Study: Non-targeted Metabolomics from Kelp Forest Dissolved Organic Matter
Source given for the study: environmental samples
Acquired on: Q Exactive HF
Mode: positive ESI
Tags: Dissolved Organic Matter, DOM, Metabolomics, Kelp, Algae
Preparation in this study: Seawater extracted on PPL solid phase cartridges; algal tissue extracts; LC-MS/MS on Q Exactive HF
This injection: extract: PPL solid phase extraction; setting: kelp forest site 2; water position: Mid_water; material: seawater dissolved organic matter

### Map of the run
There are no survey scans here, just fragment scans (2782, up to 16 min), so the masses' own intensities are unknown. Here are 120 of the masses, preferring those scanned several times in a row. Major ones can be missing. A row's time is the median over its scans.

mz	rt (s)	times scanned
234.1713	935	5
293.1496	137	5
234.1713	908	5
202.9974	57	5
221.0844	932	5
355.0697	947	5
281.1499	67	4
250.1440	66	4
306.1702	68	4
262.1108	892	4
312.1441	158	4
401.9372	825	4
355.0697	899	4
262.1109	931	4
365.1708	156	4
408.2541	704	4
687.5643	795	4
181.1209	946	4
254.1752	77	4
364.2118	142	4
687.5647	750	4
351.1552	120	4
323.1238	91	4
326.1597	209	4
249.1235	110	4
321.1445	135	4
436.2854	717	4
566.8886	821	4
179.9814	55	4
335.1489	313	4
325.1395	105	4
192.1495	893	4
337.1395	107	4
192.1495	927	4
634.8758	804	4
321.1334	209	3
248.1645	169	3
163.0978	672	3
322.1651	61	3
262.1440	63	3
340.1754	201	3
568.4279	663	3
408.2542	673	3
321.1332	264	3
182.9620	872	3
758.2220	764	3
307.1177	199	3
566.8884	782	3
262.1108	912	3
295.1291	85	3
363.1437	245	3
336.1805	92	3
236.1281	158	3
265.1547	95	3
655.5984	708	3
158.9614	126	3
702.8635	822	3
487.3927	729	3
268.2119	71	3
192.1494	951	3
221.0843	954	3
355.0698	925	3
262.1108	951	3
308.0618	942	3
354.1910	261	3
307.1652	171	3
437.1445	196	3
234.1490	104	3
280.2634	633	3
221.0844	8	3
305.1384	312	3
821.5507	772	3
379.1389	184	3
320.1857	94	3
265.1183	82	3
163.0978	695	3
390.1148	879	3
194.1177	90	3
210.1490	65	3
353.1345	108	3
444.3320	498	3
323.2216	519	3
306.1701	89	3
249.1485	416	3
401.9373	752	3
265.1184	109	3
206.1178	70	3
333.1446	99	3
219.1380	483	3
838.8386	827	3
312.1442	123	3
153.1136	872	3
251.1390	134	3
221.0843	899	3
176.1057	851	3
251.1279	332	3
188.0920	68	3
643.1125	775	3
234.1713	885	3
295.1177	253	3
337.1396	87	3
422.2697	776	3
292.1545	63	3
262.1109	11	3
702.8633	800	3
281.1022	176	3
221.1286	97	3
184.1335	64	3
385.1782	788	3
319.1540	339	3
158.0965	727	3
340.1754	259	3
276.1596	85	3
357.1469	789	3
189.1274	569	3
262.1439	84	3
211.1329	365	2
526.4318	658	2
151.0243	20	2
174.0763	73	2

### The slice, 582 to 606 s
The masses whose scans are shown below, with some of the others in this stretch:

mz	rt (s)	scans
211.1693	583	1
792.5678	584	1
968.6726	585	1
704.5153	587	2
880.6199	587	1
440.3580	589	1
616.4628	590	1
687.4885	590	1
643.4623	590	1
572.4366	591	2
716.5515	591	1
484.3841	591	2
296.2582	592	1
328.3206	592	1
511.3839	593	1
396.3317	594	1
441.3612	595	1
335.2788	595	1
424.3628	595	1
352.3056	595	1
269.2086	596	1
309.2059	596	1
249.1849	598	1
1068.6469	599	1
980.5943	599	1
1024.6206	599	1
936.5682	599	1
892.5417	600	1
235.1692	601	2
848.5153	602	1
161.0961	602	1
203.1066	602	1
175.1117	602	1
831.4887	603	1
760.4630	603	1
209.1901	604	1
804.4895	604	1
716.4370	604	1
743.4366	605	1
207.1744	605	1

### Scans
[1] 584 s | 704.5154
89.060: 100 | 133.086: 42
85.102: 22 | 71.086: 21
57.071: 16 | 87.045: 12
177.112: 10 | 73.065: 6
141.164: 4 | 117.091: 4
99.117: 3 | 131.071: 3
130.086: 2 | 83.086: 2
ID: [M+NH4]+ of C34H70O13; a weak lead is CCCCCCCCCCOCCOCCOCCOCCOCCOCCOCCOCCOCCOCCOCCOCCO or something close to it. (p = 0.58).
Peak formulas, by exact mass: m/z 57.071 C4H9+; m/z 71.086 C5H11+; m/z 73.065 C4H9O+; m/z 85.102 C6H13+; m/z 87.045 C4H7O2+; m/z 89.060 C4H9O2+; m/z 117.091 C6H13O2+; m/z 133.086 C6H13O3+; m/z 141.164 C10H21+; m/z 177.112 C8H17O4+

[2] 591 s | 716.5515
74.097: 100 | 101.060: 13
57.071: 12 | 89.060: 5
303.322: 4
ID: Low-mass fragments fit 101.060 C5H9O2+, 74.097 C4H12N+. No formula scored well. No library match.

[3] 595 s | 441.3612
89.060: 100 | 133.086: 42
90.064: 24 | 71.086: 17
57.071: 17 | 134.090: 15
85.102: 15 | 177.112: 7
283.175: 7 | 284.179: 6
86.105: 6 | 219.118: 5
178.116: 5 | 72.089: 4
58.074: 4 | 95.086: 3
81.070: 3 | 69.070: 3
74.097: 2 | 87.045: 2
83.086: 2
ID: C22H50NO7+; most likely C22H46O7 as [M+NH4]+. No structure assigned. The selected precursor is its M+1 isotope peak. (p = 0.76)

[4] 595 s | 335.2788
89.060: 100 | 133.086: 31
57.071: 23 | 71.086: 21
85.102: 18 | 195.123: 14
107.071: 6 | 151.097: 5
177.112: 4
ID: [M+H]+ of C18H38O5; a weak lead is 2-[2-[2-(2-decoxyethoxy)ethoxy]ethoxy]ethanol, CCCCCCCCCCOCCOCCOCCOCCO or something close to it. (p = 0.70).
Peak formulas, by exact mass: m/z 57.071 C4H9+; m/z 71.086 C5H11+; m/z 85.102 C6H13+; m/z 107.071 C4H11O3+; m/z 151.097 C6H15O4+; m/z 195.123 C8H19O5+

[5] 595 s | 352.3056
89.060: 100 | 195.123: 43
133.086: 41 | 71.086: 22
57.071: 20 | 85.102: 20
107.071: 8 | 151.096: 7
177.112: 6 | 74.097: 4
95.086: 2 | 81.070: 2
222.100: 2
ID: Appears at about the same time as scan 4, and the two masses fit one molecule, C18H38O5, as [M+H]+ there and [M+NH4]+ here. [M+NH4]+ of C18H38O5; a weak lead is 2-[2-[2-(2-decoxyethoxy)ethoxy]ethoxy]ethanol, CCCCCCCCCCOCCOCCOCCOCCO or something close to it. (p = 0.58).
Peak formulas, by exact mass: m/z 57.071 C4H9+; m/z 71.086 C5H11+; m/z 85.102 C6H13+; m/z 107.071 C4H11O3+; m/z 151.096 C6H15O4+; m/z 195.123 C8H19O5+

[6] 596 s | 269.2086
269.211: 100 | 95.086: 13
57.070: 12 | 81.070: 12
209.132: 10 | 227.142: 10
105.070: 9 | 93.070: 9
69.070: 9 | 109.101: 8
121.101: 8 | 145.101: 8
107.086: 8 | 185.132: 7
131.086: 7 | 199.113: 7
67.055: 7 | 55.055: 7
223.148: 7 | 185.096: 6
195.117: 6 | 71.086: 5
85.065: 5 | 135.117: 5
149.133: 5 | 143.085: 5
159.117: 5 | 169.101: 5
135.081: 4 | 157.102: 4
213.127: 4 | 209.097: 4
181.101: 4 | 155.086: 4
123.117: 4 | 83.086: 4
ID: Ion formula probably C16H29O3+. (p = 0.76).
Peak formulas, by exact mass: m/z 55.055 C4H7+; m/z 57.070 C4H9+; m/z 67.055 C5H7+; m/z 69.070 C5H9+; m/z 71.086 C5H11+; m/z 81.070 C6H9+; m/z 83.086 C6H11+; m/z 85.065 C5H9O+; m/z 93.070 C7H9+; m/z 95.086 C7H11+; m/z 105.070 C8H9+; m/z 107.086 C8H11+; m/z 109.101 C8H13+; m/z 121.101 C9H13+; m/z 123.117 C9H15+; m/z 131.086 C10H11+; m/z 135.081 C9H11O+; m/z 135.117 C10H15+; m/z 143.085 C11H11+; m/z 145.101 C11H13+; m/z 149.133 C11H17+; m/z 185.132 C14H17+; m/z 269.211 C16H29O3+ (precursor)

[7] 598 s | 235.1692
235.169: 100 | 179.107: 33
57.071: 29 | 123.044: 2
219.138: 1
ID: Likely 3,5-Ditert-butyl-4-hydroxybenzaldehyde, CC(C)(C)c1cc(C=O)cc(C(C)(C)C)c1O (C15H22O2, [M+H]+). (p = 0.88).
Possible structures for C15H22O2 [M+H]+ (probability): 3,5-Ditert-butyl-4-hydroxybenzaldehyde, CC(C)(C)c1cc(C=O)cc(C(C)(C)C)c1O 0.88; 3,5-Di-tert-butylsalicylaldehyde, CC(C)(C)c1cc(C=O)c(O)c(C(C)(C)C)c1 0.06; none of these 0.06
Peak formulas, by exact mass: m/z 57.071 C4H9+ (*C(C)(C)C); m/z 123.044 C7H7O2+; m/z 179.107 C11H15O2+ (*c1cc(C=O)cc(C(C)(C)C)c1O); m/z 235.169 C15H23O2+ (precursor)

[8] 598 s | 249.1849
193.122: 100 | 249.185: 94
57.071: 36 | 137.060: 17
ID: Likely 3',5'-Bis(tert-butyl)-4'-hydroxyacetophenone, CC(=O)c1cc(C(C)(C)C)c(O)c(C(C)(C)C)c1 (C16H24O2, [M+H]+). (p = 0.76).
Possible structures for C16H24O2 [M+H]+ (probability): 3',5'-Bis(tert-butyl)-4'-hydroxyacetophenone, CC(=O)c1cc(C(C)(C)C)c(O)c(C(C)(C)C)c1 0.76; 1-(3,5-ditert-butyl-2-hydroxyphenyl)ethanone, CC(=O)c1cc(C(C)(C)C)cc(C(C)(C)C)c1O 0.03; 7-tert-butyl-2,2,8-trimethyl-3,4-dihydrochromen-6-ol, Cc1c2c(cc(O)c1C(C)(C)C)CCC(C)(C)O2 0.03; none of these 0.18
Peak formulas, by exact mass: m/z 57.071 C4H9+ (*C(C)(C)C); m/z 137.060 C8H9O2+; m/z 193.122 C12H17O2+ (*c1cc(C(C)=O)cc(C(C)(C)C)c1O); m/z 249.185 C16H25O2+ (precursor)

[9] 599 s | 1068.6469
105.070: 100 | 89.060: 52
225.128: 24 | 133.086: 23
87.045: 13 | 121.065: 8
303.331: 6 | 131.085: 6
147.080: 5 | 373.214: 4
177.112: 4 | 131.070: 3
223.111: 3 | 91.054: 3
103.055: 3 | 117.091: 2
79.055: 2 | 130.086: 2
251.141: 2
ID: Low-mass fragments fit 133.086 C6H13O3+, 131.085 C10H11+, 121.065 C8H9O+, 105.070 C8H9+, 89.060 C4H9O2+, 87.045 C4H7O2+. Commonly read as 133.086 (polyethylene glycol unit), 89.060 (polyethylene glycol unit), though other structures fit. No formula scored well. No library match.

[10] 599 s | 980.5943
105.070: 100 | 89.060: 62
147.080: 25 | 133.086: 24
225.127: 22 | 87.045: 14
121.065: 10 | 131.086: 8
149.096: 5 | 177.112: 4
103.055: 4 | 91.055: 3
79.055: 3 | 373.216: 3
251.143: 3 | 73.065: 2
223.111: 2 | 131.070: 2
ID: Low-mass fragments fit 147.080 C10H11O+, 133.086 C6H13O3+, 131.086 C10H11+, 121.065 C8H9O+, 105.070 C8H9+, 89.060 C4H9O2+, 87.045 C4H7O2+. Commonly read as 133.086 (polyethylene glycol unit), 89.060 (polyethylene glycol unit), though other structures fit. No formula scored well. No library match.

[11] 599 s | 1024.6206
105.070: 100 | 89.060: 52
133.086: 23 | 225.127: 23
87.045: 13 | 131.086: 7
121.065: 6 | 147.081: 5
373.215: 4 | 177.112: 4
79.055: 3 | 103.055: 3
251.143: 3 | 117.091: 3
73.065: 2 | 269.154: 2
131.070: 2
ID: Low-mass fragments fit 133.086 C6H13O3+, 131.086 C10H11+, 121.065 C8H9O+, 105.070 C8H9+, 89.060 C4H9O2+, 87.045 C4H7O2+. Commonly read as 133.086 (polyethylene glycol unit), 89.060 (polyethylene glycol unit), though other structures fit. No formula scored well. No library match.

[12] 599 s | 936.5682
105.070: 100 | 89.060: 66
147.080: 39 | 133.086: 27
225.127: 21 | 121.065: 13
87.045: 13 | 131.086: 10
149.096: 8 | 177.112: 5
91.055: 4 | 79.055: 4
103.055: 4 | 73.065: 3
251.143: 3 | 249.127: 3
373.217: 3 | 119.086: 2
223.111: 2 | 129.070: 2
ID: Ion formula probably C50H82NO15+. (p = 0.53).
Peak formulas, by exact mass: m/z 87.045 C4H7O2+; m/z 89.060 C4H9O2+; m/z 91.055 C7H7+; m/z 105.070 C8H9+; m/z 121.065 C8H9O+; m/z 131.086 C10H11+; m/z 133.086 C6H13O3+; m/z 147.080 C10H11O+; m/z 149.096 C10H13O+; m/z 177.112 C8H17O4+; m/z 225.127 C16H17O+

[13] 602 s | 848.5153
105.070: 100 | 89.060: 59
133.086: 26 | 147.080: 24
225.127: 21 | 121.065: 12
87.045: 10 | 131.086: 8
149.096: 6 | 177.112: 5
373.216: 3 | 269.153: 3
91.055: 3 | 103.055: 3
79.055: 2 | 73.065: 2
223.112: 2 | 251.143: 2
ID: C46H74NO13+; most likely C46H70O13 as [M+NH4]+. No structure assigned. (p = 0.72).
Possible structures for C46H70O13 [M+NH4]+ (probability): CC(OCCOCCOCCOCCOCCOCCOCCOCCOCCOCCOCCOCCOc1ccc(C(C)c2ccccc2)cc1)c1ccccc1 (in silico) 0.11; none of these 0.89
Peak formulas, by exact mass: m/z 87.045 C4H7O2+; m/z 105.070 C8H9+; m/z 121.065 C8H9O+; m/z 131.086 C10H11+; m/z 147.080 C10H11O+; m/z 149.096 C10H13O+; m/z 225.127 C16H17O+

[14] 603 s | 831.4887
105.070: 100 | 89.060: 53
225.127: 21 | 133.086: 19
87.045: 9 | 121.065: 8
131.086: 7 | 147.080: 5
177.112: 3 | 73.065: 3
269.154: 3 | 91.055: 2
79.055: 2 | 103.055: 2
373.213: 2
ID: Elutes with scan 13, and together they fit one molecule, C46H70O13, as [M+NH4]+ there and [M+H]+ here. Going by this scan only: Low-mass fragments fit 133.086 C6H13O3+, 131.086 C10H11+, 121.065 C8H9O+, 105.070 C8H9+, 89.060 C4H9O2+, 87.045 C4H7O2+. Commonly read as 133.086 (polyethylene glycol unit), 89.060 (polyethylene glycol unit), though other structures fit. No formula scored well. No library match.

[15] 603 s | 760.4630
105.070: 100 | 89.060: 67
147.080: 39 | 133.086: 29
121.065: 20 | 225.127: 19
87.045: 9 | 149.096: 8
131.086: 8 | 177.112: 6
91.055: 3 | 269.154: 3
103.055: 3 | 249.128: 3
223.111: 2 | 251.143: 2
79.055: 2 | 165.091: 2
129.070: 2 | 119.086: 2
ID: Low-mass fragments fit 149.096 C10H13O+, 147.080 C10H11O+, 133.086 C6H13O3+, 131.086 C10H11+, 121.065 C8H9O+, 105.070 C8H9+, 89.060 C4H9O2+, 87.045 C4H7O2+. Commonly read as 133.086 (polyethylene glycol unit), 89.060 (polyethylene glycol unit), though other structures fit. No formula scored well. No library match.

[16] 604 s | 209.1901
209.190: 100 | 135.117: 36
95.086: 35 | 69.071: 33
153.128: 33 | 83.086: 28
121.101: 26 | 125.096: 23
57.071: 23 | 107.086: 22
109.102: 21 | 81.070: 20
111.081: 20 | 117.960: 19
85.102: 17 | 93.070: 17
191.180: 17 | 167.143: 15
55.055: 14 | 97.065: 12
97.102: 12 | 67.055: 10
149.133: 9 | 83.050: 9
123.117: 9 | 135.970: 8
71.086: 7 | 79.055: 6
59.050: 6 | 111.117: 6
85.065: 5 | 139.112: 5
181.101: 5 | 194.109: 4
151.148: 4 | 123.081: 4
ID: The ion is C14H25O+. (p = 1.00).
Peak formulas, by exact mass: m/z 55.055 C4H7+; m/z 57.071 C4H9+; m/z 59.050 C3H7O+; m/z 67.055 C5H7+; m/z 69.071 C5H9+; m/z 71.086 C5H11+; m/z 79.055 C6H7+; m/z 81.070 C6H9+; m/z 83.050 C5H7O+; m/z 83.086 C6H11+; m/z 85.065 C5H9O+; m/z 85.102 C6H13+; m/z 93.070 C7H9+; m/z 95.086 C7H11+; m/z 97.065 C6H9O+; m/z 97.102 C7H13+; m/z 107.086 C8H11+; m/z 109.102 C8H13+; m/z 111.081 C7H11O+ loss of C7H14; m/z 111.117 C8H15+ loss of C6H10O; m/z 121.101 C9H13+ loss of C5H12O; m/z 123.081 C8H11O+ loss of C6H14; m/z 123.117 C9H15+ loss of C5H10O; m/z 125.096 C8H13O+ loss of C6H12; m/z 135.117 C10H15+ loss of C4H10O; m/z 139.112 C9H15O+ loss of C5H10; m/z 149.133 C11H17+ loss of C3H8O; m/z 151.148 C11H19+ loss of C3H6O; m/z 153.128 C10H17O+ loss of C4H8; m/z 167.143 C11H19O+ loss of C3H6; m/z 191.180 C14H23+ loss of H2O; m/z 209.190 C14H25O+ (precursor)

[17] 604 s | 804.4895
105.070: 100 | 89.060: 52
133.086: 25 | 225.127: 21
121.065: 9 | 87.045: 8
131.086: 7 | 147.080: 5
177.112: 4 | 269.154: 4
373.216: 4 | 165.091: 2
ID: C44H70NO12+; most likely C44H66O12 as [M+NH4]+. No structure assigned. (p = 0.72).
Peak formulas, by exact mass: m/z 87.045 C4H7O2+; m/z 105.070 C8H9+; m/z 121.065 C8H9O+; m/z 131.086 C10H11+; m/z 147.080 C10H11O+; m/z 225.127 C16H17O+; m/z 269.154 C18H21O2+

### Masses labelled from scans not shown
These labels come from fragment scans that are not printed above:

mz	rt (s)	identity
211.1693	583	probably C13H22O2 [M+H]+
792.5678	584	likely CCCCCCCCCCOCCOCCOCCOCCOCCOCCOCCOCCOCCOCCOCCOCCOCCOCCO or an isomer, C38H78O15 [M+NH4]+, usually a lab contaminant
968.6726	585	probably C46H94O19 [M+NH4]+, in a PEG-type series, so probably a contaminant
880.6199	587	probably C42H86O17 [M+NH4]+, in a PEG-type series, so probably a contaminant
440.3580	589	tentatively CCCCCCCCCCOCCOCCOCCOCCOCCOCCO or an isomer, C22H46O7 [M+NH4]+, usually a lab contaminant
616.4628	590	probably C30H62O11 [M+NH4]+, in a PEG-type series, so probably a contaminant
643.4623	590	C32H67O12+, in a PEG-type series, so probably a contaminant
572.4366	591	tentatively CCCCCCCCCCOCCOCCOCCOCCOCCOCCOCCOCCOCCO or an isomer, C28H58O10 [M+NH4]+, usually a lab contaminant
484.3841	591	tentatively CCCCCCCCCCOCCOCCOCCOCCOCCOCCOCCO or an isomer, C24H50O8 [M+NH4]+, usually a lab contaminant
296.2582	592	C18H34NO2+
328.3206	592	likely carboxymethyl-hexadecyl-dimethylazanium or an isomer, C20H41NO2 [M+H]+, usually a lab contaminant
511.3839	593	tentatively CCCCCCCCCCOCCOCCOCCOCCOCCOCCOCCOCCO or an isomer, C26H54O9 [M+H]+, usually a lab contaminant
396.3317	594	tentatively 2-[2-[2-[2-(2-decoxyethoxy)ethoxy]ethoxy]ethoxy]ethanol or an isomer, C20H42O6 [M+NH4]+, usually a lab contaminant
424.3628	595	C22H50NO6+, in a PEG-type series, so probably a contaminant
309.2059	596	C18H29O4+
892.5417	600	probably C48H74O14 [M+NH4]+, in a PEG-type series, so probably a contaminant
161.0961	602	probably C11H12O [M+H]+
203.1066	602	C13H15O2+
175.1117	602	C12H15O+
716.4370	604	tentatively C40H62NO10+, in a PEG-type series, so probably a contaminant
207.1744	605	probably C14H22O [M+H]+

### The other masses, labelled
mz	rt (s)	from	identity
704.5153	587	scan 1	tentatively CCCCCCCCCCOCCOCCOCCOCCOCCOCCOCCOCCOCCOCCOCCOCCO or an isomer, C34H70O13 [M+NH4]+, usually a lab contaminant
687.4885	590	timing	probably [M+H]+ of the molecule that gives 704.5153 (C34H70O13), usually a lab contaminant
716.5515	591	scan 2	not assigned
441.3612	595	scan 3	perhaps an isotope peak of C22H50NO7+
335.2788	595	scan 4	tentatively 2-[2-[2-(2-decoxyethoxy)ethoxy]ethoxy]ethanol or an isomer, C18H38O5 [M+H]+, usually a lab contaminant
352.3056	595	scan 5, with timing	probably [M+NH4]+ of the molecule that gives 335.2788 (C18H38O5), usually a lab contaminant
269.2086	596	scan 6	tentatively C16H29O3+
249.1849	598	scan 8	likely 3',5'-Bis(tert-butyl)-4'-hydroxyacetophenone, C16H24O2 [M+H]+, usually a lab contaminant
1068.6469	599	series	likely a PEG-type polymer or detergent, one of a series 44.026 Da apart in neutral mass
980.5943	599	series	likely a PEG-type polymer or detergent, one of a series 44.026 Da apart in neutral mass
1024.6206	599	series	likely a PEG-type polymer or detergent, one of a series 44.026 Da apart in neutral mass
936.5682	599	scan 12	tentatively C50H82NO15+, in a PEG-type series, so probably a contaminant
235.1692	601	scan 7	likely 3,5-Ditert-butyl-4-hydroxybenzaldehyde, C15H22O2 [M+H]+, usually a lab contaminant
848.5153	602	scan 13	probably C46H70O13 [M+NH4]+, in a PEG-type series, so probably a contaminant
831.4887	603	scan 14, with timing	probably [M+H]+ of the molecule that gives 848.5153 (C46H70O13), in a PEG-type series, so probably a contaminant
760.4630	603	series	likely a PEG-type polymer or detergent, one of a series 44.026 Da apart in neutral mass
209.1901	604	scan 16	C14H25O+
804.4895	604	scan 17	probably C44H66O12 [M+NH4]+, in a PEG-type series, so probably a contaminant
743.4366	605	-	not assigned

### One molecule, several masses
- At 587 s, 2 masses probably come from one molecule, tentatively CCCCCCCCCCOCCOCCOCCOCCOCCOCCOCCOCCOCCOCCOCCOCCO or an isomer (C34H70O13), usually a lab contaminant: 704.5153 [M+NH4]+ and 687.4885 [M+H]+.
- At 595 s, 2 masses probably come from one molecule, tentatively 2-[2-[2-(2-decoxyethoxy)ethoxy]ethoxy]ethanol or an isomer (C18H38O5), usually a lab contaminant: 335.2788 [M+H]+ and 352.3056 [M+NH4]+.
- At 602 s, 2 masses probably come from one molecule, C46H70O13, in a PEG-type series, so probably a contaminant: 848.5153 [M+NH4]+ and 831.4887 [M+H]+.